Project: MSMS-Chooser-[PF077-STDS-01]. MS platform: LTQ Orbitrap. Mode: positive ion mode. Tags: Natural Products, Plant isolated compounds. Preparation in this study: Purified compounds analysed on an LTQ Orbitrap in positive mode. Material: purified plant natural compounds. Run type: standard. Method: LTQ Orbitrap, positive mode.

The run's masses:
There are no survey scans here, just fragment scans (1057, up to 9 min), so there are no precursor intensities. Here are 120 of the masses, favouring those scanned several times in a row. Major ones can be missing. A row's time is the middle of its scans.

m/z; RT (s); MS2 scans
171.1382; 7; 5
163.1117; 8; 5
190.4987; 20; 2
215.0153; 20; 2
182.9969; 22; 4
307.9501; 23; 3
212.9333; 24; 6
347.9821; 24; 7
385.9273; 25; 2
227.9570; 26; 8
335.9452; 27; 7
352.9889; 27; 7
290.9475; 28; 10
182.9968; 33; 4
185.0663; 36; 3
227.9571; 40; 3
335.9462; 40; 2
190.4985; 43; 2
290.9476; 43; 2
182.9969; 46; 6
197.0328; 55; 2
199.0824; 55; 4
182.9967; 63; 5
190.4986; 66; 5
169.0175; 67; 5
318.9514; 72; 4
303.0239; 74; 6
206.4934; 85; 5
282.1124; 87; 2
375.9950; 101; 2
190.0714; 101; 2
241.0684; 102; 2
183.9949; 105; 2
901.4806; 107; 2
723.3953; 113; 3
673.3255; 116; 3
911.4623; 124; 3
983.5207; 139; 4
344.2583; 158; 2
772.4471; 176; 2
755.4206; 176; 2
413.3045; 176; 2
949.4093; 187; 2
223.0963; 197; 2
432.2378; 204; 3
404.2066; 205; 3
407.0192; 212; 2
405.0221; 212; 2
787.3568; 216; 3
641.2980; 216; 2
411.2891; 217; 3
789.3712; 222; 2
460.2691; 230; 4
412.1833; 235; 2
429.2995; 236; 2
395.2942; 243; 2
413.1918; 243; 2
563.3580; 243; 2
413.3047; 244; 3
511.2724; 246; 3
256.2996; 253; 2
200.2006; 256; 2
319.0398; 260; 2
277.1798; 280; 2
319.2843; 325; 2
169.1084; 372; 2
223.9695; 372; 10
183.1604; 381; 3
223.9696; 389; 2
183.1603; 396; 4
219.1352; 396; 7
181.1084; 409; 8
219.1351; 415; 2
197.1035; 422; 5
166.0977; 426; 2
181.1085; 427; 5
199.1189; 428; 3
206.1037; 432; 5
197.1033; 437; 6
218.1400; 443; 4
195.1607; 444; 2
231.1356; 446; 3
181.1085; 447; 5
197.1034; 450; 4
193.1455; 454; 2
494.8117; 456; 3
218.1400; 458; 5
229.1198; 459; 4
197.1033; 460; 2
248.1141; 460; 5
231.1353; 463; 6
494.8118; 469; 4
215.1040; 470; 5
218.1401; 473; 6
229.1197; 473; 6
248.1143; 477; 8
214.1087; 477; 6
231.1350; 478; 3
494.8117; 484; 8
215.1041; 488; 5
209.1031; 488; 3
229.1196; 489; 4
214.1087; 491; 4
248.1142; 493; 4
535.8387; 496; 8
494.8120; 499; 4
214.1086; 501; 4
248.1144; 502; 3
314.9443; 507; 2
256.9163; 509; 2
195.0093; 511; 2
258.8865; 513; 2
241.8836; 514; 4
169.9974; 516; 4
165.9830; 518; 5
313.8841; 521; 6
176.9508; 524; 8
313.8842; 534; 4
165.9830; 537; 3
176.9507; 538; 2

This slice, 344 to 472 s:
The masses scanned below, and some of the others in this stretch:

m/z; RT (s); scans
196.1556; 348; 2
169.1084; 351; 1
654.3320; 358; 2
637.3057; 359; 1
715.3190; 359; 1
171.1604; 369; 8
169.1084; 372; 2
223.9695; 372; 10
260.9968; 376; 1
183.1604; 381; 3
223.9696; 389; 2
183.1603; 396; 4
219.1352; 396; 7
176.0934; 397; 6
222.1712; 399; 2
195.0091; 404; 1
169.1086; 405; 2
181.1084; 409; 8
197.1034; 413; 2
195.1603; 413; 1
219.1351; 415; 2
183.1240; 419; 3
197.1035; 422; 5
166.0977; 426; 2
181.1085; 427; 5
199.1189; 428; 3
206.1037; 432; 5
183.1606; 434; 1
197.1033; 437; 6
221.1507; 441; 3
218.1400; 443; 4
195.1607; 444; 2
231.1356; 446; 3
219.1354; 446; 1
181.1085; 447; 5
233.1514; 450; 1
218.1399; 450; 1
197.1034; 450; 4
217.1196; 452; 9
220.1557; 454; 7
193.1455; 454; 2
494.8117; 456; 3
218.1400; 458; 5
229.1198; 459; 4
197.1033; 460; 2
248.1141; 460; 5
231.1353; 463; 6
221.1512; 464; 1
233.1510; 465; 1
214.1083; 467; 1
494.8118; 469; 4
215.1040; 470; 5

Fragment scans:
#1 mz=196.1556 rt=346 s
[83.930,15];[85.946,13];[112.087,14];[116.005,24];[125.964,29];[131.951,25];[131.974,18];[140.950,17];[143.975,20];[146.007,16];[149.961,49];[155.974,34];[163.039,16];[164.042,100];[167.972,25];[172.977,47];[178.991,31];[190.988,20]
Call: Ion formula probably C9H18N5+. Much of the strong signal is not assigned to this ion.

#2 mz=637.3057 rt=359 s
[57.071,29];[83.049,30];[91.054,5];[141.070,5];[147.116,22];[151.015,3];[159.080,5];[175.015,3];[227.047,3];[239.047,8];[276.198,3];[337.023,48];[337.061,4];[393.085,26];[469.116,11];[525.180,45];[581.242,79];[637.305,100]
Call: Ion formula probably C33H51O8P2+. (p = 0.66).
Annotated peaks: 57.071 = C4H9+ | 83.049 = C5H7O+ | 91.054 = C7H7+ | 141.070 = C11H9+ | 147.116 = C11H15+ | 159.080 = C11H11O+ | 393.085 = C15H23O8P2+ | 469.116 = C21H27O8P2+ | 525.180 = C25H35O8P2+ | 581.242 = C29H43O8P2+ (loss of C4H8) | 637.305 = C33H51O8P2+ precursor

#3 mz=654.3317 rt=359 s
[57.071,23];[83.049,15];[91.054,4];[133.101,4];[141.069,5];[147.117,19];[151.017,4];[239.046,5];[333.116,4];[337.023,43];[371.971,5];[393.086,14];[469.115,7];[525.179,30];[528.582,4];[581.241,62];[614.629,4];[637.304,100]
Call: [M+NH4]+ of C33H50O8P2; best candidate, uncertain: CC(C)(C)c1ccc(OP2(=O)OCC3(CO2)COP(=O)(Oc2ccc(C(C)(C)C)cc2C(C)(C)C)OC3)c(C(C)(C)C)c1. (p = 0.50).
Possible structures for C33H50O8P2 [M+NH4]+ (probability): 50% CC(C)(C)c1ccc(OP2(=O)OCC3(CO2)COP(=O)(Oc2ccc(C(C)(C)C)cc2C(C)(C)C)OC3)c(C(C)(C)C)c1 | 50% something else
Annotated peaks: 57.071 = C4H9+ | 83.049 = C5H7O+ | 133.101 = C10H13+ | 141.069 = C11H9+ | 147.117 = C11H15+ | 393.086 = C15H23O8P2+ | 469.115 = C21H27O8P2+ | 525.179 = C25H35O8P2+ | 581.241 = C29H43O8P2+ (loss of C4H11N) | 637.304 = C33H51O8P2+ (loss of NH3)

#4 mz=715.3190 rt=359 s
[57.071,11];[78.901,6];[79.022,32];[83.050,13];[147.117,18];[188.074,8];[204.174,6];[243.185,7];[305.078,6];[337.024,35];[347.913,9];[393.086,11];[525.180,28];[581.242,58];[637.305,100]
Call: Small ions: 147.117 C11H15+, 57.071 C4H9+. No confident formula. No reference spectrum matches.

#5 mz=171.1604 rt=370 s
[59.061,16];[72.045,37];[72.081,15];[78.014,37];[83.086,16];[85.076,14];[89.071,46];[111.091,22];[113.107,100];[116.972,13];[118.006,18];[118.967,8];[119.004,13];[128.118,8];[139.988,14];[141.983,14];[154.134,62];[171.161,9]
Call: C8H19N4+; most likely C8H18N4 as [M+H]+. No structure assigned. (p = 0.90).
Annotated peaks: 59.061 = C2H7N2+ | 72.081 = C4H10N+ (loss of C4H9N3) | 83.086 = C6H11+ (loss of C2H8N4) | 85.076 = C4H9N2+ (loss of C4H10N2) | 111.091 = C6H11N2+ (loss of C2H8N2) | 113.107 = C6H13N2+ (loss of C2H6N2) | 128.118 = C6H14N3+ (loss of C2H5N) | 154.134 = C8H16N3+ (loss of NH3) | 171.161 = C8H19N4+ precursor

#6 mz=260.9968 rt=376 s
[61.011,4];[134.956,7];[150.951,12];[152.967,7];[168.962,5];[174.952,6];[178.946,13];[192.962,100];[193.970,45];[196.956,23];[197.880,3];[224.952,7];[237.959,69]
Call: Likely inorganic or metal-containing ion. (p = 0.80)

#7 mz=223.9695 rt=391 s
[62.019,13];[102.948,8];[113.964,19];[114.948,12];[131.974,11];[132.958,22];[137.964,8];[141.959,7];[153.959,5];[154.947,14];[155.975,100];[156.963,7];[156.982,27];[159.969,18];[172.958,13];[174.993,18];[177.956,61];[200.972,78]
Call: Likely inorganic or metal-containing ion. (p = 0.80)

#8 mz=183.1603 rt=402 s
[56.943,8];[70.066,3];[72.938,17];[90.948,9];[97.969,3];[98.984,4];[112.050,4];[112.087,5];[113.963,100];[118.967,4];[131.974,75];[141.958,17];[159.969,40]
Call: C9H19N4+; most likely C9H18N4 as [M+H]+. No structure assigned. Much of the strong signal is not assigned to this ion.

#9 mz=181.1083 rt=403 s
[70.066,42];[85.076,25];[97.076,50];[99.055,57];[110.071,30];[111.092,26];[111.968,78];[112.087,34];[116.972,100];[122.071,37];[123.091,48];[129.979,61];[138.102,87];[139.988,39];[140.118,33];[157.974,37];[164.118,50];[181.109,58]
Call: C8H13N4O+; most likely C8H12N4O as [M+H]+. No structure assigned. This scan alone may not settle the call. (p = 0.77).
Annotated peaks: 70.066 = C4H8N+ | 85.076 = C4H9N2+ (loss of C4H4N2O) | 97.076 = C5H9N2+ (loss of C3H4N2O) | 99.055 = C4H7N2O+ (loss of C4H6N2) | 110.071 = C5H8N3+ (loss of C3H5NO) | 111.092 = C6H11N2+ (loss of C2H2N2O) | 112.087 = C5H10N3+ (loss of C3H3NO) | 122.071 = C6H8N3+ (loss of C2H5NO) | 123.091 = C7H11N2+ (loss of CH2N2O) | 138.102 = C7H12N3+ (loss of HNCO) | 181.109 = C8H13N4O+ precursor

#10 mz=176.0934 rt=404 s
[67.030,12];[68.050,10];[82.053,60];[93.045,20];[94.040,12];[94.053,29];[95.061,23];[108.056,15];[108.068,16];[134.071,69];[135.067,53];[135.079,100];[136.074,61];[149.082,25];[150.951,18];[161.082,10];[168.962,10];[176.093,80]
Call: Composition C8H10N5+; not identified further. This scan alone may not settle the call. (p = 0.97).
Annotated peaks: 67.030 = C3H3N2+ | 68.050 = C4H6N+ | 93.045 = C5H5N2+ (loss of C3H5N3) | 94.040 = C4H4N3+ (loss of C4H6N2) | 95.061 = C5H7N2+ (loss of C3H3N3) | 108.056 = C5H6N3+ (loss of C3H4N2) | 134.071 = C7H8N3+ (loss of CH2N2) | 135.067 = C6H7N4+ (loss of C2H3N) | 149.082 = C7H9N4+ (loss of HCN) | 176.093 = C8H10N5+ precursor

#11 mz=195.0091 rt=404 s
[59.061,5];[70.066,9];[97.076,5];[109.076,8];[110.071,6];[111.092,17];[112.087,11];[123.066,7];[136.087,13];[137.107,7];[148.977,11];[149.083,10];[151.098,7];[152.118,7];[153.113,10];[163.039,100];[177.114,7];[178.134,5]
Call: Small ions: 59.061 C2H7N2+. No confident formula. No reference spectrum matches.

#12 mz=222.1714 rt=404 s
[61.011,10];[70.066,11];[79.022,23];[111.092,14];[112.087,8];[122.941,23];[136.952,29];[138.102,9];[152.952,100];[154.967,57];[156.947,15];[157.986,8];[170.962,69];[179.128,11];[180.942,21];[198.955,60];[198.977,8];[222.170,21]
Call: C11H20N5+; most likely C11H19N5 as [M+H]+. No structure assigned. Much of the strong signal is not assigned to this ion.

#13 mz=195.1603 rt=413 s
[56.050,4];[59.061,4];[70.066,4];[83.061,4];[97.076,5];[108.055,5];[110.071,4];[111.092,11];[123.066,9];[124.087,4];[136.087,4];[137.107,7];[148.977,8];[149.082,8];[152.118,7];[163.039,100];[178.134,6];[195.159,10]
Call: Ion formula probably C10H19N4+. Much of the strong signal is not assigned to this ion.

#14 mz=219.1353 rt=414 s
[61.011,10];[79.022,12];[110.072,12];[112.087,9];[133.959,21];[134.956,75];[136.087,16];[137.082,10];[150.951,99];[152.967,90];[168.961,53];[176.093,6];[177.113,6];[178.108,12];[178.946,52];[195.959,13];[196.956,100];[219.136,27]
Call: Ion formula probably C10H15N6+. This spectrum alone may not be enough to confirm it. Much of the strong signal is not assigned to this ion.

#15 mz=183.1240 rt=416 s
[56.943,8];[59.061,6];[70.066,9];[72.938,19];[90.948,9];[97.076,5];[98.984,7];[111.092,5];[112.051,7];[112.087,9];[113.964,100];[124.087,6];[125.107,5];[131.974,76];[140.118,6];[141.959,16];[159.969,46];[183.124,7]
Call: C8H15N4O+; most likely C8H14N4O as [M+H]+. No structure assigned. Much of the strong signal is not assigned to this ion.

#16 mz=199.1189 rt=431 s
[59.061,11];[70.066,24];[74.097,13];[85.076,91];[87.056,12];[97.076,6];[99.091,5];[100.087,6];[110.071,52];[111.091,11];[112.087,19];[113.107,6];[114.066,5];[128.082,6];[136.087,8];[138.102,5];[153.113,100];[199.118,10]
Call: C8H15N4O2+; most likely C8H14N4O2 as [M+H]+. No structure assigned. (p = 0.76).
Annotated peaks: 59.061 = C2H7N2+ | 70.066 = C4H8N+ | 74.097 = C4H12N+ | 85.076 = C4H9N2+ | 87.056 = C3H7N2O+ | 97.076 = C5H9N2+ | 99.091 = C5H11N2+ | 100.087 = C4H10N3+ (loss of C4H5NO2) | 110.071 = C5H8N3+ (loss of C3H7NO2) | 111.091 = C6H11N2+ (loss of C2H4N2O2) | 112.087 = C5H10N3+ (loss of C3H5NO2) | 113.107 = C6H13N2+ (loss of C2H2N2O2) | 114.066 = C4H8N3O+ (loss of C4H7NO) | 128.082 = C5H10N3O+ (loss of C3H5NO) | 136.087 = C7H10N3+ (loss of CH5NO2) | 138.102 = C7H12N3+ (loss of CH3NO2) | 153.113 = C7H13N4+ (loss of CH2O2) | 199.118 = C8H15N4O2+ precursor

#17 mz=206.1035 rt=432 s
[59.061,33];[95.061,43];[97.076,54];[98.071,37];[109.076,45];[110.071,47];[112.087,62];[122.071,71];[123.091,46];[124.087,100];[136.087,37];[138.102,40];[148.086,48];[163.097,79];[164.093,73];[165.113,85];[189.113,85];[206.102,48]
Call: Ion formula probably C9H12N5O+. Another ion of the same compound would help confirm this. (p = 0.90).
Annotated peaks: 59.061 = C2H7N2+ | 95.061 = C5H7N2+ | 97.076 = C5H9N2+ | 98.071 = C4H8N3+ | 109.076 = C6H9N2+ (loss of C3H3N3O) | 110.071 = C5H8N3+ (loss of C4H4N2O) | 112.087 = C5H10N3+ (loss of C4H2N2O) | 122.071 = C6H8N3+ (loss of C3H4N2O) | 123.091 = C7H11N2+ (loss of C2HN3O) | 124.087 = C6H10N3+ (loss of C3H2N2O) | 136.087 = C7H10N3+ (loss of C2H2N2O) | 138.102 = C7H12N3+ (loss of C2N2O) | 148.086 = C8H10N3+ (loss of CH2N2O) | 163.097 = C8H11N4+ (loss of HNCO) | 164.093 = C7H10N5+ (loss of C2H2O) | 206.102 = C9H12N5O+ precursor

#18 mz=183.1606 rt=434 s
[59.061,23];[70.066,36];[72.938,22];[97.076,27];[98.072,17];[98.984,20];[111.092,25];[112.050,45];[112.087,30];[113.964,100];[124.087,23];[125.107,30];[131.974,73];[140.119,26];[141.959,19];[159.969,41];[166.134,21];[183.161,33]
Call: C9H19N4+; most likely C9H18N4 as [M+H]+. No structure assigned. (p = 0.82).
Annotated peaks: 59.061 = C2H7N2+ | 70.066 = C4H8N+ | 97.076 = C5H9N2+ (loss of C4H10N2) | 98.072 = C4H8N3+ (loss of C5H11N) | 111.092 = C6H11N2+ (loss of C3H8N2) | 112.087 = C5H10N3+ (loss of C4H9N) | 124.087 = C6H10N3+ (loss of C3H9N) | 125.107 = C7H13N2+ (loss of C2H6N2) | 140.119 = C7H14N3+ (loss of C2H5N) | 166.134 = C9H16N3+ (loss of NH3) | 183.161 = C9H19N4+ precursor

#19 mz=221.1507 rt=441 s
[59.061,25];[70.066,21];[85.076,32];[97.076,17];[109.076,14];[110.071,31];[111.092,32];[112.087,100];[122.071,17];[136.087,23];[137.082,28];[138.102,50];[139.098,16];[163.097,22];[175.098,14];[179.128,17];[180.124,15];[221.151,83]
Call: C10H17N6+; most likely C10H16N6 as [M+H]+. No structure assigned. (p = 0.81).
Annotated peaks: 59.061 = C2H7N2+ | 70.066 = C4H8N+ | 85.076 = C4H9N2+ | 97.076 = C5H9N2+ | 109.076 = C6H9N2+ | 110.071 = C5H8N3+ | 111.092 = C6H11N2+ | 112.087 = C5H10N3+ | 122.071 = C6H8N3+ (loss of C4H9N3) | 136.087 = C7H10N3+ (loss of C3H7N3) | 137.082 = C6H9N4+ (loss of C4H8N2) | 138.102 = C7H12N3+ (loss of C3H5N3) | 139.098 = C6H11N4+ (loss of C4H6N2) | 163.097 = C8H11N4+ (loss of C2H6N2) | 175.098 = C9H11N4+ (loss of CH6N2) | 179.128 = C9H15N4+ (loss of CH2N2) | 180.124 = C8H14N5+ (loss of C2H3N) | 221.151 = C10H17N6+ precursor

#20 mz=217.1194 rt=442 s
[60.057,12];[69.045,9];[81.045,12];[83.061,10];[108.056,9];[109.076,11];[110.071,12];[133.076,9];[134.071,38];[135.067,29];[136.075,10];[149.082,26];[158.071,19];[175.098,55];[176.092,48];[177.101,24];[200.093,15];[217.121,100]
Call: Ion formula probably C10H13N6+. (p = 0.74).
Annotated peaks: 69.045 = C3H5N2+ | 81.045 = C4H5N2+ | 83.061 = C4H7N2+ | 108.056 = C5H6N3+ | 109.076 = C6H9N2+ | 110.071 = C5H8N3+ | 133.076 = C8H9N2+ (loss of C2H4N4) | 134.071 = C7H8N3+ (loss of C3H5N3) | 135.067 = C6H7N4+ (loss of C4H6N2) | 149.082 = C7H9N4+ (loss of C3H4N2) | 158.071 = C9H8N3+ (loss of CH5N3) | 175.098 = C9H11N4+ (loss of CH2N2) | 176.092 = C8H10N5+ (loss of C2H3N) | 200.093 = C10H10N5+ (loss of NH3) | 217.121 = C10H13N6+ precursor

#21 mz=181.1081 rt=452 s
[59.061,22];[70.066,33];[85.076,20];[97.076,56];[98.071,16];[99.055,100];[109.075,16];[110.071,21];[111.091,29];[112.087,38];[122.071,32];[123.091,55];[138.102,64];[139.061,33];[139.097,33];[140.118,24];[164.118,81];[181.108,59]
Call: C8H13N4O+; most likely C8H12N4O as [M+H]+. No structure assigned. (p = 0.83).
Annotated peaks: 59.061 = C2H7N2+ | 70.066 = C4H8N+ | 85.076 = C4H9N2+ (loss of C4H4N2O) | 97.076 = C5H9N2+ (loss of C3H4N2O) | 98.071 = C4H8N3+ (loss of C4H5NO) | 99.055 = C4H7N2O+ (loss of C4H6N2) | 109.075 = C6H9N2+ (loss of C2H4N2O) | 110.071 = C5H8N3+ (loss of C3H5NO) | 111.091 = C6H11N2+ (loss of C2H2N2O) | 112.087 = C5H10N3+ (loss of C3H3NO) | 122.071 = C6H8N3+ (loss of C2H5NO) | 123.091 = C7H11N2+ (loss of CH2N2O) | 138.102 = C7H12N3+ (loss of HNCO) | 139.061 = C5H7N4O+ (loss of C3H6) | 139.097 = C6H11N4+ (loss of C2H2O) | 181.108 = C8H13N4O+ precursor

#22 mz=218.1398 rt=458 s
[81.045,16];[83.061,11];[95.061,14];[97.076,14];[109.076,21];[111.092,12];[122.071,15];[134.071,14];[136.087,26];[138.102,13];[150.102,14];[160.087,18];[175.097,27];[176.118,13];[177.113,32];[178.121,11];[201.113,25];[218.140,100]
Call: Ion formula probably C11H16N5+. This scan alone may not settle the call. (p = 0.86).
Annotated peaks: 81.045 = C4H5N2+ | 83.061 = C4H7N2+ | 95.061 = C5H7N2+ | 97.076 = C5H9N2+ | 109.076 = C6H9N2+ | 111.092 = C6H11N2+ | 122.071 = C6H8N3+ (loss of C5H8N2) | 134.071 = C7H8N3+ (loss of C4H8N2) | 136.087 = C7H10N3+ (loss of C4H6N2) | 138.102 = C7H12N3+ (loss of C4H4N2) | 150.102 = C8H12N3+ (loss of C3H4N2) | 160.087 = C9H10N3+ (loss of C2H6N2) | 175.097 = C9H11N4+ (loss of C2H5N) | 176.118 = C10H14N3+ (loss of CH2N2) | 201.113 = C11H13N4+ (loss of NH3) | 218.140 = C11H16N5+ precursor

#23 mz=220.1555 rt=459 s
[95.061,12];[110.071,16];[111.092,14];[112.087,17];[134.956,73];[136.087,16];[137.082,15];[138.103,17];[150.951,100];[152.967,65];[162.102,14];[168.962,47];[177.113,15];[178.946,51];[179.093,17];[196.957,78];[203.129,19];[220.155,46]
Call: Mass differences fit NH3 to 203.129. Small ions: 111.092 C6H11N2+, 95.061 C5H7N2+. No confident formula. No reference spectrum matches.

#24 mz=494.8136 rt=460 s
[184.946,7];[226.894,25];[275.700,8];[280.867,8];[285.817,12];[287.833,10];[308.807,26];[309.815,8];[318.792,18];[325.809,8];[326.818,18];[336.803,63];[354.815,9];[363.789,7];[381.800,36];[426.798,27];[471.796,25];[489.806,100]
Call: Likely inorganic or metal-containing ion. (p = 0.80)

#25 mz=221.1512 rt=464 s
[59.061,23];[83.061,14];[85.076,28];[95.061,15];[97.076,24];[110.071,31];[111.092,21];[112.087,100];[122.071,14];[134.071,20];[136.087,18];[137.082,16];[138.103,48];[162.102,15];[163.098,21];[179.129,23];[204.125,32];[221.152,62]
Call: Ion formula probably C10H17N6+. (p = 0.69).
Annotated peaks: 59.061 = C2H7N2+ | 83.061 = C4H7N2+ | 85.076 = C4H9N2+ | 95.061 = C5H7N2+ | 97.076 = C5H9N2+ | 110.071 = C5H8N3+ | 111.092 = C6H11N2+ | 112.087 = C5H10N3+ | 122.071 = C6H8N3+ (loss of C4H9N3) | 134.071 = C7H8N3+ (loss of C3H9N3) | 136.087 = C7H10N3+ (loss of C3H7N3) | 137.082 = C6H9N4+ (loss of C4H8N2) | 138.103 = C7H12N3+ (loss of C3H5N3) | 162.102 = C9H12N3+ (loss of CH5N3) | 163.098 = C8H11N4+ (loss of C2H6N2) | 179.129 = C9H15N4+ (loss of CH2N2) | 204.125 = C10H14N5+ (loss of NH3) | 221.152 = C10H17N6+ precursor

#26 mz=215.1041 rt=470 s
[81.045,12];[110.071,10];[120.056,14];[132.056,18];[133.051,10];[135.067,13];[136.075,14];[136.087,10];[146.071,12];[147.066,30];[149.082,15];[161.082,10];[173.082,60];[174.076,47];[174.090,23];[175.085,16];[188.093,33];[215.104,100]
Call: Composition C10H11N6+; not identified further. This scan alone may not settle the call. (p = 0.97).
Annotated peaks: 81.045 = C4H5N2+ | 110.071 = C5H8N3+ | 120.056 = C6H6N3+ (loss of C4H5N3) | 132.056 = C7H6N3+ (loss of C3H5N3) | 133.051 = C6H5N4+ (loss of C4H6N2) | 135.067 = C6H7N4+ (loss of C4H4N2) | 146.071 = C8H8N3+ (loss of C2H3N3) | 147.066 = C7H7N4+ (loss of C3H4N2) | 149.082 = C7H9N4+ (loss of C3H2N2) | 161.082 = C8H9N4+ (loss of C2H2N2) | 173.082 = C9H9N4+ (loss of CH2N2) | 174.076 = C8H8N5+ (loss of C2H3N) | 188.093 = C9H10N5+ (loss of HCN) | 215.104 = C10H11N6+ precursor

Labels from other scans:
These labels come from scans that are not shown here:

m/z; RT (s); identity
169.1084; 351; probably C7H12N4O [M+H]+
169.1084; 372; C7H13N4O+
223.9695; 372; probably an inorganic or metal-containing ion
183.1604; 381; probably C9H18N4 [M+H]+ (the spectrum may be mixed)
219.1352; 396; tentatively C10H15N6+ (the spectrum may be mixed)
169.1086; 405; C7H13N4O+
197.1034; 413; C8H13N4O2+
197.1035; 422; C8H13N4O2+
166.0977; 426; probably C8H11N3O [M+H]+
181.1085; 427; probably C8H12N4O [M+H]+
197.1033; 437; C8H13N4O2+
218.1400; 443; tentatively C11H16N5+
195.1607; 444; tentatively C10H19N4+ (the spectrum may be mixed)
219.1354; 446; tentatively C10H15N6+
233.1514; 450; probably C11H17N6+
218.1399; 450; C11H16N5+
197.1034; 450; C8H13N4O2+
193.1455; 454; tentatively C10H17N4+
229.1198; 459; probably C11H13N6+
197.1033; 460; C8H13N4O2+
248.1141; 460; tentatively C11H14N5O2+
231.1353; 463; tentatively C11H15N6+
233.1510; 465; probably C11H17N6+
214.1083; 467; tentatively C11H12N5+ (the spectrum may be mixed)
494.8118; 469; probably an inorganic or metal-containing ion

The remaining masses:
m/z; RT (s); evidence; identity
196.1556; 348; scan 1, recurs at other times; tentatively C9H18N5+ (the spectrum may be mixed) (perhaps background, or a peak's tail)
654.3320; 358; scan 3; tentatively CC(C)(C)c1ccc(OP2(=O)OCC3(CO2)COP(=O)(Oc2ccc(C(C)(C)C)cc2C(C)(C)C)OC3)c(C(C)(C)C)c1, C33H50O8P2 [M+NH4]+, usually a lab contaminant
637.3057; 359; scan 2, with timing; probably [M+H]+ of the molecule that gives 654.3320 (C33H50O8P2), usually a lab contaminant
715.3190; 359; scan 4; unassigned
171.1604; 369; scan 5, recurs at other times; probably C8H18N4 [M+H]+ (perhaps background, or a peak's tail)
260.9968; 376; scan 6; probably an inorganic or metal-containing ion
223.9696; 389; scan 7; probably an inorganic or metal-containing ion
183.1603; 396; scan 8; probably C9H18N4 [M+H]+ (the spectrum may be mixed)
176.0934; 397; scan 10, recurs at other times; probably C8H10N5+ (perhaps background, or a peak's tail)
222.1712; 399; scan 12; probably C11H19N5 [M+H]+ (the spectrum may be mixed)
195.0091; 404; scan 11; unassigned
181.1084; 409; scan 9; probably C8H12N4O [M+H]+
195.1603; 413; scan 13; tentatively C10H19N4+ (the spectrum may be mixed)
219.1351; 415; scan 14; tentatively C10H15N6+ (the spectrum may be mixed)
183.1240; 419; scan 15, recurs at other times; probably C8H14N4O [M+H]+ (the spectrum may be mixed) (perhaps background, or a peak's tail)
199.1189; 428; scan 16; probably C8H14N4O2 [M+H]+
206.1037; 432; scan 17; tentatively C9H12N5O+
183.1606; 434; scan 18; probably C9H18N4 [M+H]+
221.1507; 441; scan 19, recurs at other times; probably C10H16N6 [M+H]+ (perhaps background, or a peak's tail)
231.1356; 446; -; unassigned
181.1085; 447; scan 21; probably C8H12N4O [M+H]+
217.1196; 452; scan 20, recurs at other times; tentatively C10H13N6+ (perhaps background, or a peak's tail)
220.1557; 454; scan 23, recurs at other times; unassigned (perhaps background, or a peak's tail)
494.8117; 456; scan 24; probably an inorganic or metal-containing ion
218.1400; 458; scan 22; tentatively C11H16N5+
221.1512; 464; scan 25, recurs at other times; tentatively C10H17N6+ (perhaps background, or a peak's tail)
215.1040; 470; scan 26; probably C10H11N6+

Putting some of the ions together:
- At 358 s, 2 masses probably come from one molecule, tentatively CC(C)(C)c1ccc(OP2(=O)OCC3(CO2)COP(=O)(Oc2ccc(C(C)(C)C)cc2C(C)(C)C)OC3)c(C(C)(C)C)c1 (C33H50O8P2), usually a lab contaminant: 654.3320 [M+NH4]+ and 637.3057 [M+H]+.